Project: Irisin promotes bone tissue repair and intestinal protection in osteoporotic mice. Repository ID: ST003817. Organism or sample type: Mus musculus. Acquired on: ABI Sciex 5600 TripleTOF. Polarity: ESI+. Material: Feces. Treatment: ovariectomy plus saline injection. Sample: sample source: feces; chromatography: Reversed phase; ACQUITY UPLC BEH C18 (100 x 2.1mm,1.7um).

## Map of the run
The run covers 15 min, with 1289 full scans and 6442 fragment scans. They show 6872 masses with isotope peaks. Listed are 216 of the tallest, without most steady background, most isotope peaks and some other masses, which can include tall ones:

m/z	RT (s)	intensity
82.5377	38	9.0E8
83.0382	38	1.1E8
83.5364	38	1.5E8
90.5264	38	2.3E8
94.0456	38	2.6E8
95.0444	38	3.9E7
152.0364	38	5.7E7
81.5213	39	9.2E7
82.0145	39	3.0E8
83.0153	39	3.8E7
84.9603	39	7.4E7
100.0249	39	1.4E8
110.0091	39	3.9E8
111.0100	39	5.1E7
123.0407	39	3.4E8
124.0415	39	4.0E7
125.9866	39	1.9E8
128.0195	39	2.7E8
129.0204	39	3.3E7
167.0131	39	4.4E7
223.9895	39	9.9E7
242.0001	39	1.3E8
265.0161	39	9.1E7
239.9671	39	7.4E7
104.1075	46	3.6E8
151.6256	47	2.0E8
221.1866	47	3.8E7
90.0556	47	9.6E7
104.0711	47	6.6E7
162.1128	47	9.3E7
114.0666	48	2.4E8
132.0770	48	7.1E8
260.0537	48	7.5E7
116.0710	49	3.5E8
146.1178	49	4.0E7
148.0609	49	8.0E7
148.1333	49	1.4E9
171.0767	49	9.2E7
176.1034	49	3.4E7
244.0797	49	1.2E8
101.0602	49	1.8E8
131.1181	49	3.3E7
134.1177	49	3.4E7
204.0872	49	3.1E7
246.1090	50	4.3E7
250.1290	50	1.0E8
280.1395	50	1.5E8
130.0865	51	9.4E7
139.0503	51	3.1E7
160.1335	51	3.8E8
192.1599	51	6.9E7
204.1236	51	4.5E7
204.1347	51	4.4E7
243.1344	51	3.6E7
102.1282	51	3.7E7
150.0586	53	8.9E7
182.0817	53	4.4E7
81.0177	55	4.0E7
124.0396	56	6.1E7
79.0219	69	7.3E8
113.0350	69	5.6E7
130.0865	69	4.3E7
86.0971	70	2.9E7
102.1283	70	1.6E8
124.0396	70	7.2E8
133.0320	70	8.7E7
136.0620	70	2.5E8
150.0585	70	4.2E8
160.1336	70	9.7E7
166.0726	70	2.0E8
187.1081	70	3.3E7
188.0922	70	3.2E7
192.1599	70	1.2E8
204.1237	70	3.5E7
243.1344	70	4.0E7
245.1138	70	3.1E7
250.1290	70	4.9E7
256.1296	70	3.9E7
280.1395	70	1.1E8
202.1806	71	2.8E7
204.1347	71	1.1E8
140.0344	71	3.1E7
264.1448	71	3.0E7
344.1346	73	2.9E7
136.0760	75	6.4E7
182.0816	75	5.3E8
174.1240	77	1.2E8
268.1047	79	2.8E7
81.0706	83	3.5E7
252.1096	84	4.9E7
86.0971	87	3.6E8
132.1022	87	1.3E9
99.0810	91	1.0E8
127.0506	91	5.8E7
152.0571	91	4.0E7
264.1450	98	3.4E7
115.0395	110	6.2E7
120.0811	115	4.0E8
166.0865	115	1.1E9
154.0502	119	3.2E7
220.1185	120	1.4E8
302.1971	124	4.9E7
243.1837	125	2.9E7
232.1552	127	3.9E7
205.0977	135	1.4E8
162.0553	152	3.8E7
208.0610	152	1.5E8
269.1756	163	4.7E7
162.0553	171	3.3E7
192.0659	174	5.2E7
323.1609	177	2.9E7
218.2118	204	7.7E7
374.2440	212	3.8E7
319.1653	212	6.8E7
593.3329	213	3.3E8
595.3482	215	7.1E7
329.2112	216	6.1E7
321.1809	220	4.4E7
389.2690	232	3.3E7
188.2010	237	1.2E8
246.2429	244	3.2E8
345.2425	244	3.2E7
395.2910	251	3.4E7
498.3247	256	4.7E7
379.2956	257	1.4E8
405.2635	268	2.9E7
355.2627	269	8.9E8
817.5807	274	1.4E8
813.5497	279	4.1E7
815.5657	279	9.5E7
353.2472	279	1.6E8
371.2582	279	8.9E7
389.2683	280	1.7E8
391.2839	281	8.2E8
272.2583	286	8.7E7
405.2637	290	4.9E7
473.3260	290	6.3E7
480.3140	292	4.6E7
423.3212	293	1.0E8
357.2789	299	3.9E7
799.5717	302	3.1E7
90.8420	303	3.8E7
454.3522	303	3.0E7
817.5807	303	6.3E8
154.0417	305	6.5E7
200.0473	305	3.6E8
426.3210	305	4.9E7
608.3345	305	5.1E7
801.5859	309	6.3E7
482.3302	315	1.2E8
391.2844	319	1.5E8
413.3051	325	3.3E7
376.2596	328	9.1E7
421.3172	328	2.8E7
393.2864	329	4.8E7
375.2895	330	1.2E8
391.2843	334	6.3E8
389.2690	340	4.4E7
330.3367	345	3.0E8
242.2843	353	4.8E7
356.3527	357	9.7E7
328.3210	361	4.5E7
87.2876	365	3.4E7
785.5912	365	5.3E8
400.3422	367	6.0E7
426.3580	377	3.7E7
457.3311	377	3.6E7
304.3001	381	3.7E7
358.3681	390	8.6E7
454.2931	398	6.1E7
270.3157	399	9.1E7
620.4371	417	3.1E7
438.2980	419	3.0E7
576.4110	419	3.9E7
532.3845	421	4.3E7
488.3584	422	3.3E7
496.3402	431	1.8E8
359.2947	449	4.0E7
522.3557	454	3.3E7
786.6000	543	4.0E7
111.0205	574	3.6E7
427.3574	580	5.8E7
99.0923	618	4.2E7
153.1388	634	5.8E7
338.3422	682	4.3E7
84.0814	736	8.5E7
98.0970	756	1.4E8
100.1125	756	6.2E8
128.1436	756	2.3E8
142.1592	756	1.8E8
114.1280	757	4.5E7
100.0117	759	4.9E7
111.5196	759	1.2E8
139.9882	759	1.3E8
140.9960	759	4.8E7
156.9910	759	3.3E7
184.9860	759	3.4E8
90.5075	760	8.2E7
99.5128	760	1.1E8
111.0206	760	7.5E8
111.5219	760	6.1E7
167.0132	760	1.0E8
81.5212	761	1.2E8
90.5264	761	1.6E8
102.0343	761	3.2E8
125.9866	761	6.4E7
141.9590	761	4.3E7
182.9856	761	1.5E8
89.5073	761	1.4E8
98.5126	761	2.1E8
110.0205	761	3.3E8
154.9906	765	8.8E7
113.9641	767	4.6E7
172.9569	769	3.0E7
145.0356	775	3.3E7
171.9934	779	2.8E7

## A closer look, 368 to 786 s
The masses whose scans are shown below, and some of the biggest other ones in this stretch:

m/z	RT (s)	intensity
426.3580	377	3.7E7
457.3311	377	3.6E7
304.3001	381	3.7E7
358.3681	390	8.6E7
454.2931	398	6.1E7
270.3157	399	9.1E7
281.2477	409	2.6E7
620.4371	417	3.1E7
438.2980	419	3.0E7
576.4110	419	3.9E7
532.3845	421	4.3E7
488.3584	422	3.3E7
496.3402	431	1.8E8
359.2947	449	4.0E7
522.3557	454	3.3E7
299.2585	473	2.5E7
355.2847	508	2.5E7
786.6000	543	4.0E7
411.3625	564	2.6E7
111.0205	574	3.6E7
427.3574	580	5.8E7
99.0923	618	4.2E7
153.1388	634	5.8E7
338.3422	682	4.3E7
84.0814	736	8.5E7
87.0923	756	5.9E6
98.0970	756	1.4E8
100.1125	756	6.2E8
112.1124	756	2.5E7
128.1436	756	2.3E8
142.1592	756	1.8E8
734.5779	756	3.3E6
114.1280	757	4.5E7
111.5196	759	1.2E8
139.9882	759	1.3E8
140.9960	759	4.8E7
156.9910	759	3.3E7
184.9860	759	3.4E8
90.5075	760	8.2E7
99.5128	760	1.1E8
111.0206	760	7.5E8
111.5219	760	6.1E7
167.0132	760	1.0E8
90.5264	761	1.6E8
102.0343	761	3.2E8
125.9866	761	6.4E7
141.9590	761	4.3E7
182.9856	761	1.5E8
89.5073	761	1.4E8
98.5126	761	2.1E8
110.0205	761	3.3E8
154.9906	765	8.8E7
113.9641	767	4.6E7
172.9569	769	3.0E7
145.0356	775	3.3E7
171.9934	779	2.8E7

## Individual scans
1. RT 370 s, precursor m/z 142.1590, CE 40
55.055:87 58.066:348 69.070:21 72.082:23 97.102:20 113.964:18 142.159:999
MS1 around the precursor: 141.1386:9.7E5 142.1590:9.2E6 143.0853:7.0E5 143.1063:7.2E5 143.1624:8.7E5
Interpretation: Composition C9H20N+; not identified further.
Peaks:
- 55.055 = C4H7+ loss of C5H13N
- 58.066 = C3H8N+ loss of C6H12
- 69.070 = C5H9+ loss of C4H11N
- 72.082 = C4H10N+ loss of C5H10
- 97.102 = C7H13+ loss of C2H7N
- 142.159 = C9H20N+ precursor

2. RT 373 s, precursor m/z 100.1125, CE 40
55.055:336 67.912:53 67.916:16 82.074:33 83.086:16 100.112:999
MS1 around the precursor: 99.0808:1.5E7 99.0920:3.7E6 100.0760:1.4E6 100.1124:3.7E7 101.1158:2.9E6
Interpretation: Composition C6H14N+; not identified further.
Peaks:
- 55.055 = C4H7+ loss of C2H7N
- 83.086 = C6H11+ loss of NH3
- 100.112 = C6H14N+ precursor

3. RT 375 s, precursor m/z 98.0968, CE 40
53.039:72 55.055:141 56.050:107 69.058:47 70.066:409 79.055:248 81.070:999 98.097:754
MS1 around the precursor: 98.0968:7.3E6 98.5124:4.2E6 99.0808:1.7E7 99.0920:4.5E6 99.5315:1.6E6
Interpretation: C6H12N+; most likely C6H11N as [M+H]+. No structure assigned.
Peaks:
- 53.039 = C4H5+ loss of C2H7N
- 55.055 = C4H7+ loss of C2H5N
- 56.050 = C3H6N+ loss of C3H6
- 70.066 = C4H8N+ loss of C2H4
- 81.070 = C6H9+ loss of NH3
- 98.097 = C6H12N+ precursor

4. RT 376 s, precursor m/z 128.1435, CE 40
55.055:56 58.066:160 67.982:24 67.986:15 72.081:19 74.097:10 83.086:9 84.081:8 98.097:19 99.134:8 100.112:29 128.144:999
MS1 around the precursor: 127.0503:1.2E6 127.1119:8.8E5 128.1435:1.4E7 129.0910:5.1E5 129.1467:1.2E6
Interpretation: Composition C8H18N+; not identified further.
Peaks:
- 55.055 = C4H7+ loss of C4H11N
- 58.066 = C3H8N+ loss of C5H10
- 72.081 = C4H10N+ loss of C4H8
- 74.097 = C4H12N+ loss of C4H6
- 83.086 = C6H11+ loss of C2H7N
- 84.081 = C5H10N+ loss of C3H8
- 98.097 = C6H12N+ loss of C2H6
- 100.112 = C6H14N+ loss of C2H4
- 128.144 = C8H18N+ precursor

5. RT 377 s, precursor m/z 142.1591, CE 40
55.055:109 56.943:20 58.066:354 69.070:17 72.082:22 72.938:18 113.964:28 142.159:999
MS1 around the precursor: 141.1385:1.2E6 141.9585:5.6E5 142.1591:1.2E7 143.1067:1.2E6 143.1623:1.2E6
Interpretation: Composition C9H20N+; not identified further.
Peaks:
- 55.055 = C4H7+ loss of C5H13N
- 58.066 = C3H8N+ loss of C6H12
- 69.070 = C5H9+ loss of C4H11N
- 72.082 = C4H10N+ loss of C5H10
- 142.159 = C9H20N+ precursor

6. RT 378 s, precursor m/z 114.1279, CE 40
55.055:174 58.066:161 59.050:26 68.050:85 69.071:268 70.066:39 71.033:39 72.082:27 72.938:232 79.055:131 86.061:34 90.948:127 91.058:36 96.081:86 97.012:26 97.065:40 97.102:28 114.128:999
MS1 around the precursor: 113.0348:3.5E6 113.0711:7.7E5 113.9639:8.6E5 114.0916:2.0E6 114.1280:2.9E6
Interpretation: Ion formula probably C7H16N+. The call may need more than this one scan. The spectrum may be mixed.

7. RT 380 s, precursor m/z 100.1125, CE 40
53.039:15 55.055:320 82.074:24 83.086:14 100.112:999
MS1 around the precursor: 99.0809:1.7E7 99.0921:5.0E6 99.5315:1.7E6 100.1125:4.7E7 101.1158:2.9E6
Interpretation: Composition C6H14N+; not identified further.
Peaks:
- 53.039 = C4H5+
- 55.055 = C4H7+ loss of C2H7N
- 83.086 = C6H11+ loss of NH3
- 100.112 = C6H14N+ precursor

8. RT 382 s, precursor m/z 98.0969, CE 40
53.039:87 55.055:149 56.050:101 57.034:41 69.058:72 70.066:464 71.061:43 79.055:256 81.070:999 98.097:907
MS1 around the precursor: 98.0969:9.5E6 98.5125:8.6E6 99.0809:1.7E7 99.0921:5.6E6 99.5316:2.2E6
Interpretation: Appears at about the same time as scan 4, which has this ion among its fragments, so it may be a piece formed before the scan. Going by this scan only: C6H12N+; most likely C6H11N as [M+H]+. No structure assigned. The spectrum may be mixed.
Peaks:
- 53.039 = C4H5+ loss of C2H7N
- 55.055 = C4H7+ loss of C2H5N
- 56.050 = C3H6N+ loss of C3H6
- 70.066 = C4H8N+ loss of C2H4
- 81.070 = C6H9+ loss of NH3
- 98.097 = C6H12N+ precursor

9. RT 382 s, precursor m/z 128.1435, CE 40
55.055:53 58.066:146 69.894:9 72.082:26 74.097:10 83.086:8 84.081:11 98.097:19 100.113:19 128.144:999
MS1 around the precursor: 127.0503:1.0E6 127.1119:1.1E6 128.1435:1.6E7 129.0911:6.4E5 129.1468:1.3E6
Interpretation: Composition C8H18N+; not identified further.
Peaks:
- 55.055 = C4H7+ loss of C4H11N
- 58.066 = C3H8N+ loss of C5H10
- 72.082 = C4H10N+ loss of C4H8
- 74.097 = C4H12N+ loss of C4H6
- 83.086 = C6H11+ loss of C2H7N
- 84.081 = C5H10N+ loss of C3H8
- 98.097 = C6H12N+ loss of C2H6
- 100.113 = C6H14N+ loss of C2H4
- 128.144 = C8H18N+ precursor

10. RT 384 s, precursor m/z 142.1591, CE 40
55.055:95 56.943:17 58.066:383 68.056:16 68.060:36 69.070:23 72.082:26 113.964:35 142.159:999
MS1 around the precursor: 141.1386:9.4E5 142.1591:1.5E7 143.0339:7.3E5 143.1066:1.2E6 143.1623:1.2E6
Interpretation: Composition C9H20N+; not identified further.
Peaks:
- 55.055 = C4H7+ loss of C5H13N
- 58.066 = C3H8N+ loss of C6H12
- 69.070 = C5H9+ loss of C4H11N
- 72.082 = C4H10N+ loss of C5H10
- 142.159 = C9H20N+ precursor

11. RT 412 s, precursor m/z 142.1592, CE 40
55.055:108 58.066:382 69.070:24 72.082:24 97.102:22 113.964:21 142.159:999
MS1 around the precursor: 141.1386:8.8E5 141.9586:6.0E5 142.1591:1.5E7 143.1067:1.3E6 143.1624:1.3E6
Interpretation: Composition C9H20N+; not identified further.
Peaks:
- 55.055 = C4H7+ loss of C5H13N
- 58.066 = C3H8N+ loss of C6H12
- 69.070 = C5H9+ loss of C4H11N
- 72.082 = C4H10N+ loss of C5H10
- 97.102 = C7H13+ loss of C2H7N
- 142.159 = C9H20N+ precursor

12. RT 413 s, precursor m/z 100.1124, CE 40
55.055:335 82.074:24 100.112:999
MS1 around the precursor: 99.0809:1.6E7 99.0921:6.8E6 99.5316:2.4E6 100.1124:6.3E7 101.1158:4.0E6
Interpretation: Composition C6H14N+; not identified further.
Peaks:
- 55.055 = C4H7+ loss of C2H7N
- 100.112 = C6H14N+ precursor

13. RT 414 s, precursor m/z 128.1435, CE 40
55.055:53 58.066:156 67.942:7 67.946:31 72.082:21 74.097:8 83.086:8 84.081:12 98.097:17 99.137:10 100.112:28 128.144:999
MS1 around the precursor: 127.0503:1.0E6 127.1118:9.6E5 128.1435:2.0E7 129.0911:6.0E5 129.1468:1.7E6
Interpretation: Composition C8H18N+; not identified further.
Peaks:
- 55.055 = C4H7+ loss of C4H11N
- 58.066 = C3H8N+ loss of C5H10
- 72.082 = C4H10N+ loss of C4H8
- 74.097 = C4H12N+ loss of C4H6
- 83.086 = C6H11+ loss of C2H7N
- 84.081 = C5H10N+ loss of C3H8
- 98.097 = C6H12N+ loss of C2H6
- 100.112 = C6H14N+ loss of C2H4
- 128.144 = C8H18N+ precursor

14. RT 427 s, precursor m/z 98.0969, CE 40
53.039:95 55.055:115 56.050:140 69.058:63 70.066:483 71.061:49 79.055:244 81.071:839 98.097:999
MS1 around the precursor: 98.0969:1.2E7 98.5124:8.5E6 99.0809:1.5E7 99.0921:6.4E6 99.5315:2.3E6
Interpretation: This mass peaks at the same time as that of scan 4, whose fragments include this mass, so it may be a piece formed before the scan. From this scan alone: C6H12N+; most likely C6H11N as [M+H]+. No structure assigned.
Peaks:
- 53.039 = C4H5+ loss of C2H7N
- 55.055 = C4H7+ loss of C2H5N
- 56.050 = C3H6N+ loss of C3H6
- 70.066 = C4H8N+ loss of C2H4
- 81.071 = C6H9+ loss of NH3
- 98.097 = C6H12N+ precursor

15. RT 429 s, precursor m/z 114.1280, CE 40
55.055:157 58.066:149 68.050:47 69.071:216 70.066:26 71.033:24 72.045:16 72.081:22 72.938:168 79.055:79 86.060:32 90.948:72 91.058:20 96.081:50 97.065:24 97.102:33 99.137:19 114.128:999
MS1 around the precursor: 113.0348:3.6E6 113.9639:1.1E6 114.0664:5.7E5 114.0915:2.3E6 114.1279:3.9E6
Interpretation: Ion formula probably C7H16N+. The call may need more than this one scan. The spectrum may be mixed.
Peaks:
- 55.055 = C4H7+ loss of C3H9N
- 58.066 = C3H8N+ loss of C4H8
- 69.071 = C5H9+ loss of C2H7N
- 70.066 = C4H8N+ loss of C3H8
- 72.081 = C4H10N+ loss of C3H6
- 97.102 = C7H13+ loss of NH3
- 114.128 = C7H16N+ precursor
Structure candidates for C7H15N [M+H]+, most likely first:
- 0.09 Azocane, C1CCCNCCC1
- 0.04 2,6-Dimethylpiperidine, CC1CCCC(C)N1
- 0.03 2-ethylpiperidine, CCC1CCCCN1
- 0.03 2,4-dimethylpiperidine, CC1CCNC(C)C1
- 0.81 not listed

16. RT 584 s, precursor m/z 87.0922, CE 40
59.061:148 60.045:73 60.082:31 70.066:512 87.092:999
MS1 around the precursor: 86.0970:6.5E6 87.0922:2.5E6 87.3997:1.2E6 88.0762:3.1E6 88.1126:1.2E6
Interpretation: Mass differences fit NH3 to 70.066. Tentative formulas, best first: C4H11N2+, score 0.92. The first would be C4H10N2 as [M+H]+. If C4H11N2+: fragment formulas: 70.066 C4H8N+, 60.082 C3H10N+, 59.061 C2H7N2+. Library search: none. The spectrum may be mixed.

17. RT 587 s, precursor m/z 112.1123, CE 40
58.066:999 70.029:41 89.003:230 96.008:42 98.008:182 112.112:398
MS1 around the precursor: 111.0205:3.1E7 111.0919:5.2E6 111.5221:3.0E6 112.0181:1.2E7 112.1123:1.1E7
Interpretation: Ion formula probably C7H14N+. The spectrum may be mixed.
Peaks:
- 58.066 = C3H8N+ loss of C4H6
- 112.112 = C7H14N+ precursor
Structure candidates, most likely first:
- 0.17 1,1-dimethyl-3,6-dihydro-2H-pyridin-1-ium, C[N+]1(C)CC=CCC1 as [M]+
- 0.10 1-ethyl-3,6-dihydro-2H-pyridine, CCN1CC=CCC1 as [M+H]+
- 0.73 not listed

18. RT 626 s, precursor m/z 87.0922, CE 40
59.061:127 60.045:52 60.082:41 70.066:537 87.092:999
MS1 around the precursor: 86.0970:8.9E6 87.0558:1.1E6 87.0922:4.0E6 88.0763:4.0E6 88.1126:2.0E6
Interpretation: Mass differences fit NH3 to 70.066, C2H4 to 59.061. Tentative formulas, best first: C4H11N2+, score 0.89. The first would be C4H10N2 as [M+H]+. If C4H11N2+: assigned product ions: 70.066 C4H8N+, 60.082 C3H10N+, 59.061 C2H7N2+. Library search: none.

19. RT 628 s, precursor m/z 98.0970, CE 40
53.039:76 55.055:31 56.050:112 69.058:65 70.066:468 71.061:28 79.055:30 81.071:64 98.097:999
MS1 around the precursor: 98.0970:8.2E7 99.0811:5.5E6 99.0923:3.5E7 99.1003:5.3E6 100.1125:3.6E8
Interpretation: This mass peaks at the same time as that of scan 4, which has this ion among its fragments, so it may be a piece broken off in the ion source. From this scan alone: C6H12N+; most likely C6H11N as [M+H]+. No structure assigned.
Peaks:
- 53.039 = C4H5+ loss of C2H7N
- 55.055 = C4H7+ loss of C2H5N
- 56.050 = C3H6N+ loss of C3H6
- 70.066 = C4H8N+ loss of C2H4
- 81.071 = C6H9+ loss of NH3
- 98.097 = C6H12N+ precursor

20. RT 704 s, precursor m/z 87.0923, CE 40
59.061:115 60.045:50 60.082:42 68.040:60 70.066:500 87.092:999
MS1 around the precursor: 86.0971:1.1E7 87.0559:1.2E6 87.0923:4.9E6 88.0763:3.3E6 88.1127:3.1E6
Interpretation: Mass differences fit NH3 to 70.066, C2H4 to 59.061. Tentative formulas, best first: C4H11N2+, score 0.85. The first would be C4H10N2 as [M+H]+. If C4H11N2+: assigned ions: 70.066 C4H8N+, 60.082 C3H10N+, 59.061 C2H7N2+. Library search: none.

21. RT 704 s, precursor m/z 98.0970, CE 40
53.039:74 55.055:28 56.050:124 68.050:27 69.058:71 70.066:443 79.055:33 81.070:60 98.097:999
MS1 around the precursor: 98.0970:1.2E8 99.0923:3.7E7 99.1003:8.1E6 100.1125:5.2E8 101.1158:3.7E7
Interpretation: This mass peaks at the same time as that of scan 4, which has this ion among its fragments, so it may be a piece broken off in the ion source. Going by this scan only: C6H12N+; most likely C6H11N as [M+H]+. No structure assigned.
Peaks:
- 53.039 = C4H5+ loss of C2H7N
- 55.055 = C4H7+ loss of C2H5N
- 56.050 = C3H6N+ loss of C3H6
- 68.050 = C4H6N+ loss of C2H6
- 70.066 = C4H8N+ loss of C2H4
- 81.070 = C6H9+ loss of NH3
- 98.097 = C6H12N+ precursor

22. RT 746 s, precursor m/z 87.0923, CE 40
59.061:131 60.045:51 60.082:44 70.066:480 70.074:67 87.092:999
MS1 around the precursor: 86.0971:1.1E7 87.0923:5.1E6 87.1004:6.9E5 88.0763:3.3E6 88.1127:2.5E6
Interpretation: Mass differences fit NH3 to 70.066, C2H4 to 59.061. Tentative formulas, best first: C4H11N2+, score 0.86. The first would be C4H10N2 as [M+H]+. If C4H11N2+: peaks explained: 70.066 C4H8N+, 60.082 C3H10N+, 59.061 C2H7N2+. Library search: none.

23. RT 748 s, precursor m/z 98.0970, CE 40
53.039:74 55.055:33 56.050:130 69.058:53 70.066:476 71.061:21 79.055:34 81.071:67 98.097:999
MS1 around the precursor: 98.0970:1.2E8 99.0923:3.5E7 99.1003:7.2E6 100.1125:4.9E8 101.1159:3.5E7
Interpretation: This mass peaks at the same time as that of scan 4, which has this ion among its fragments, so it may be a piece formed before the scan. Without that clue: C6H12N+; most likely C6H11N as [M+H]+. No structure assigned.
Peaks:
- 53.039 = C4H5+ loss of C2H7N
- 55.055 = C4H7+ loss of C2H5N
- 56.050 = C3H6N+ loss of C3H6
- 70.066 = C4H8N+ loss of C2H4
- 81.071 = C6H9+ loss of NH3
- 98.097 = C6H12N+ precursor

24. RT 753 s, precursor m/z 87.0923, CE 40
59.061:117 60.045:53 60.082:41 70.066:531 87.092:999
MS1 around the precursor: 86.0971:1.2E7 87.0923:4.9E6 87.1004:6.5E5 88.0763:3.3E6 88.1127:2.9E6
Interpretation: Mass differences fit NH3 to 70.066, C2H4 to 59.061. Tentative formulas, best first: C4H11N2+, score 0.74. The first would be C4H10N2 as [M+H]+. If C4H11N2+: fragment formulas: 70.066 C4H8N+, 60.082 C3H10N+, 59.061 C2H7N2+. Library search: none.

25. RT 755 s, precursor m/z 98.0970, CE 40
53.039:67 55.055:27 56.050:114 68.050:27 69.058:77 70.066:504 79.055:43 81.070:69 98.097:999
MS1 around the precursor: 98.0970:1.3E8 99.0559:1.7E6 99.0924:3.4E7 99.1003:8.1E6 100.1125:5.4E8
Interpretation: This mass peaks at the same time as that of scan 4, whose fragments include this mass, so it may be a piece formed before the scan. From this scan alone: C6H12N+; most likely C6H11N as [M+H]+. No structure assigned.
Peaks:
- 53.039 = C4H5+ loss of C2H7N
- 55.055 = C4H7+ loss of C2H5N
- 56.050 = C3H6N+ loss of C3H6
- 68.050 = C4H6N+ loss of C2H6
- 70.066 = C4H8N+ loss of C2H4
- 81.070 = C6H9+ loss of NH3
- 98.097 = C6H12N+ precursor

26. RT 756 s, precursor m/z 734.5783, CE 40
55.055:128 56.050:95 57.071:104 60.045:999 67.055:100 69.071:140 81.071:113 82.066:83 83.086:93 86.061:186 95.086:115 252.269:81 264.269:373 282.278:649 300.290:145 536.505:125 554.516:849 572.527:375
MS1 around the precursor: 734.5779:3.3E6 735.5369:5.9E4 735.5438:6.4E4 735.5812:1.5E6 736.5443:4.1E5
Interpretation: C40H80NO10+; most likely C40H79NO10 as [M+H]+. No structure assigned.
Peaks:
- 55.055 = C4H7+
- 56.050 = C3H6N+
- 57.071 = C4H9+
- 60.045 = C2H6NO+
- 67.055 = C5H7+
- 69.071 = C5H9+
- 81.071 = C6H9+
- 82.066 = C5H8N+
- 83.086 = C6H11+
- 86.061 = C4H8NO+
- 95.086 = C7H11+
- 252.269 = C17H34N+
- 264.269 = C18H34N+
- 300.290 = C18H38NO2+
- 536.505 = C34H66NO3+
- 554.516 = C34H68NO4+
- 572.527 = C34H70NO5+

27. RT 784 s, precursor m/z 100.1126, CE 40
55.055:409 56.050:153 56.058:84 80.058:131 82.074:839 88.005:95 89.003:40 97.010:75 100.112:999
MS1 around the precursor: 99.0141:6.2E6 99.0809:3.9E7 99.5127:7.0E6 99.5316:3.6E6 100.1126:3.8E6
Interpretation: Composition C6H14N+; not identified further. This scan alone may not settle the call. The spectrum may be mixed.

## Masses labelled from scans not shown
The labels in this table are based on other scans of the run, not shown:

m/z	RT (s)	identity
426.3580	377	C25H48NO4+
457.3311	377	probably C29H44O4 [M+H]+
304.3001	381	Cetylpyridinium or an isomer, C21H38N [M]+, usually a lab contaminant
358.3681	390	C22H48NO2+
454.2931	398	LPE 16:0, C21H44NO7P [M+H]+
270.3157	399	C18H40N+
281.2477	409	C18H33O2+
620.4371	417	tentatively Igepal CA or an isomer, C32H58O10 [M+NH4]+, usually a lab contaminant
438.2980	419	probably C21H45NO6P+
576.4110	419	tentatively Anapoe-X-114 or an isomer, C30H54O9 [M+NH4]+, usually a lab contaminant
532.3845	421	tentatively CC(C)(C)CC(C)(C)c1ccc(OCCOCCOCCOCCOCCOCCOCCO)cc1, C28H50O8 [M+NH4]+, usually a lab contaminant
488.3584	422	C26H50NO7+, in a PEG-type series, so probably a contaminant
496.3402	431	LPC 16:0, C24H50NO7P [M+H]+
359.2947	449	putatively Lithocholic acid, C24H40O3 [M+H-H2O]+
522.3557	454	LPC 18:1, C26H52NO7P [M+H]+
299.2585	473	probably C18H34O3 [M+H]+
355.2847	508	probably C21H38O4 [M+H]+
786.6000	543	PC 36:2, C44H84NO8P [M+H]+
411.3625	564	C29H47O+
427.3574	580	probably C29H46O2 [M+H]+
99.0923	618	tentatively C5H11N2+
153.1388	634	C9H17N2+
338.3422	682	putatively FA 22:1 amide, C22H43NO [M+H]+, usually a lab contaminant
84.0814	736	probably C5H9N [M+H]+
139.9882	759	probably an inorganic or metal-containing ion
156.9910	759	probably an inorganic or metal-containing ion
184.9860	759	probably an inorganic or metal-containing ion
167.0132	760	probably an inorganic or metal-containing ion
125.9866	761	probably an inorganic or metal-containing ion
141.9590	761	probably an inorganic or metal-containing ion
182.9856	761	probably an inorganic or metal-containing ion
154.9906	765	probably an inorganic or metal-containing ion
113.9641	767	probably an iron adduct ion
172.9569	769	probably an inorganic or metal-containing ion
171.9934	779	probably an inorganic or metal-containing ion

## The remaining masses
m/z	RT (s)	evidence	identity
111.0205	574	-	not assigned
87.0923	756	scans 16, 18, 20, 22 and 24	not assigned
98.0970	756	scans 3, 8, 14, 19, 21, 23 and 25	probably C6H11N [M+H]+
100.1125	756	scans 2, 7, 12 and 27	C6H14N+
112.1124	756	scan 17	tentatively C7H14N+ (the spectrum may be mixed)
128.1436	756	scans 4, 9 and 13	C8H18N+
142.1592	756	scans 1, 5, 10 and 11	C9H20N+
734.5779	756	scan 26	probably C40H79NO10 [M+H]+
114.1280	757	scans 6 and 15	tentatively C7H16N+ (the spectrum may be mixed)
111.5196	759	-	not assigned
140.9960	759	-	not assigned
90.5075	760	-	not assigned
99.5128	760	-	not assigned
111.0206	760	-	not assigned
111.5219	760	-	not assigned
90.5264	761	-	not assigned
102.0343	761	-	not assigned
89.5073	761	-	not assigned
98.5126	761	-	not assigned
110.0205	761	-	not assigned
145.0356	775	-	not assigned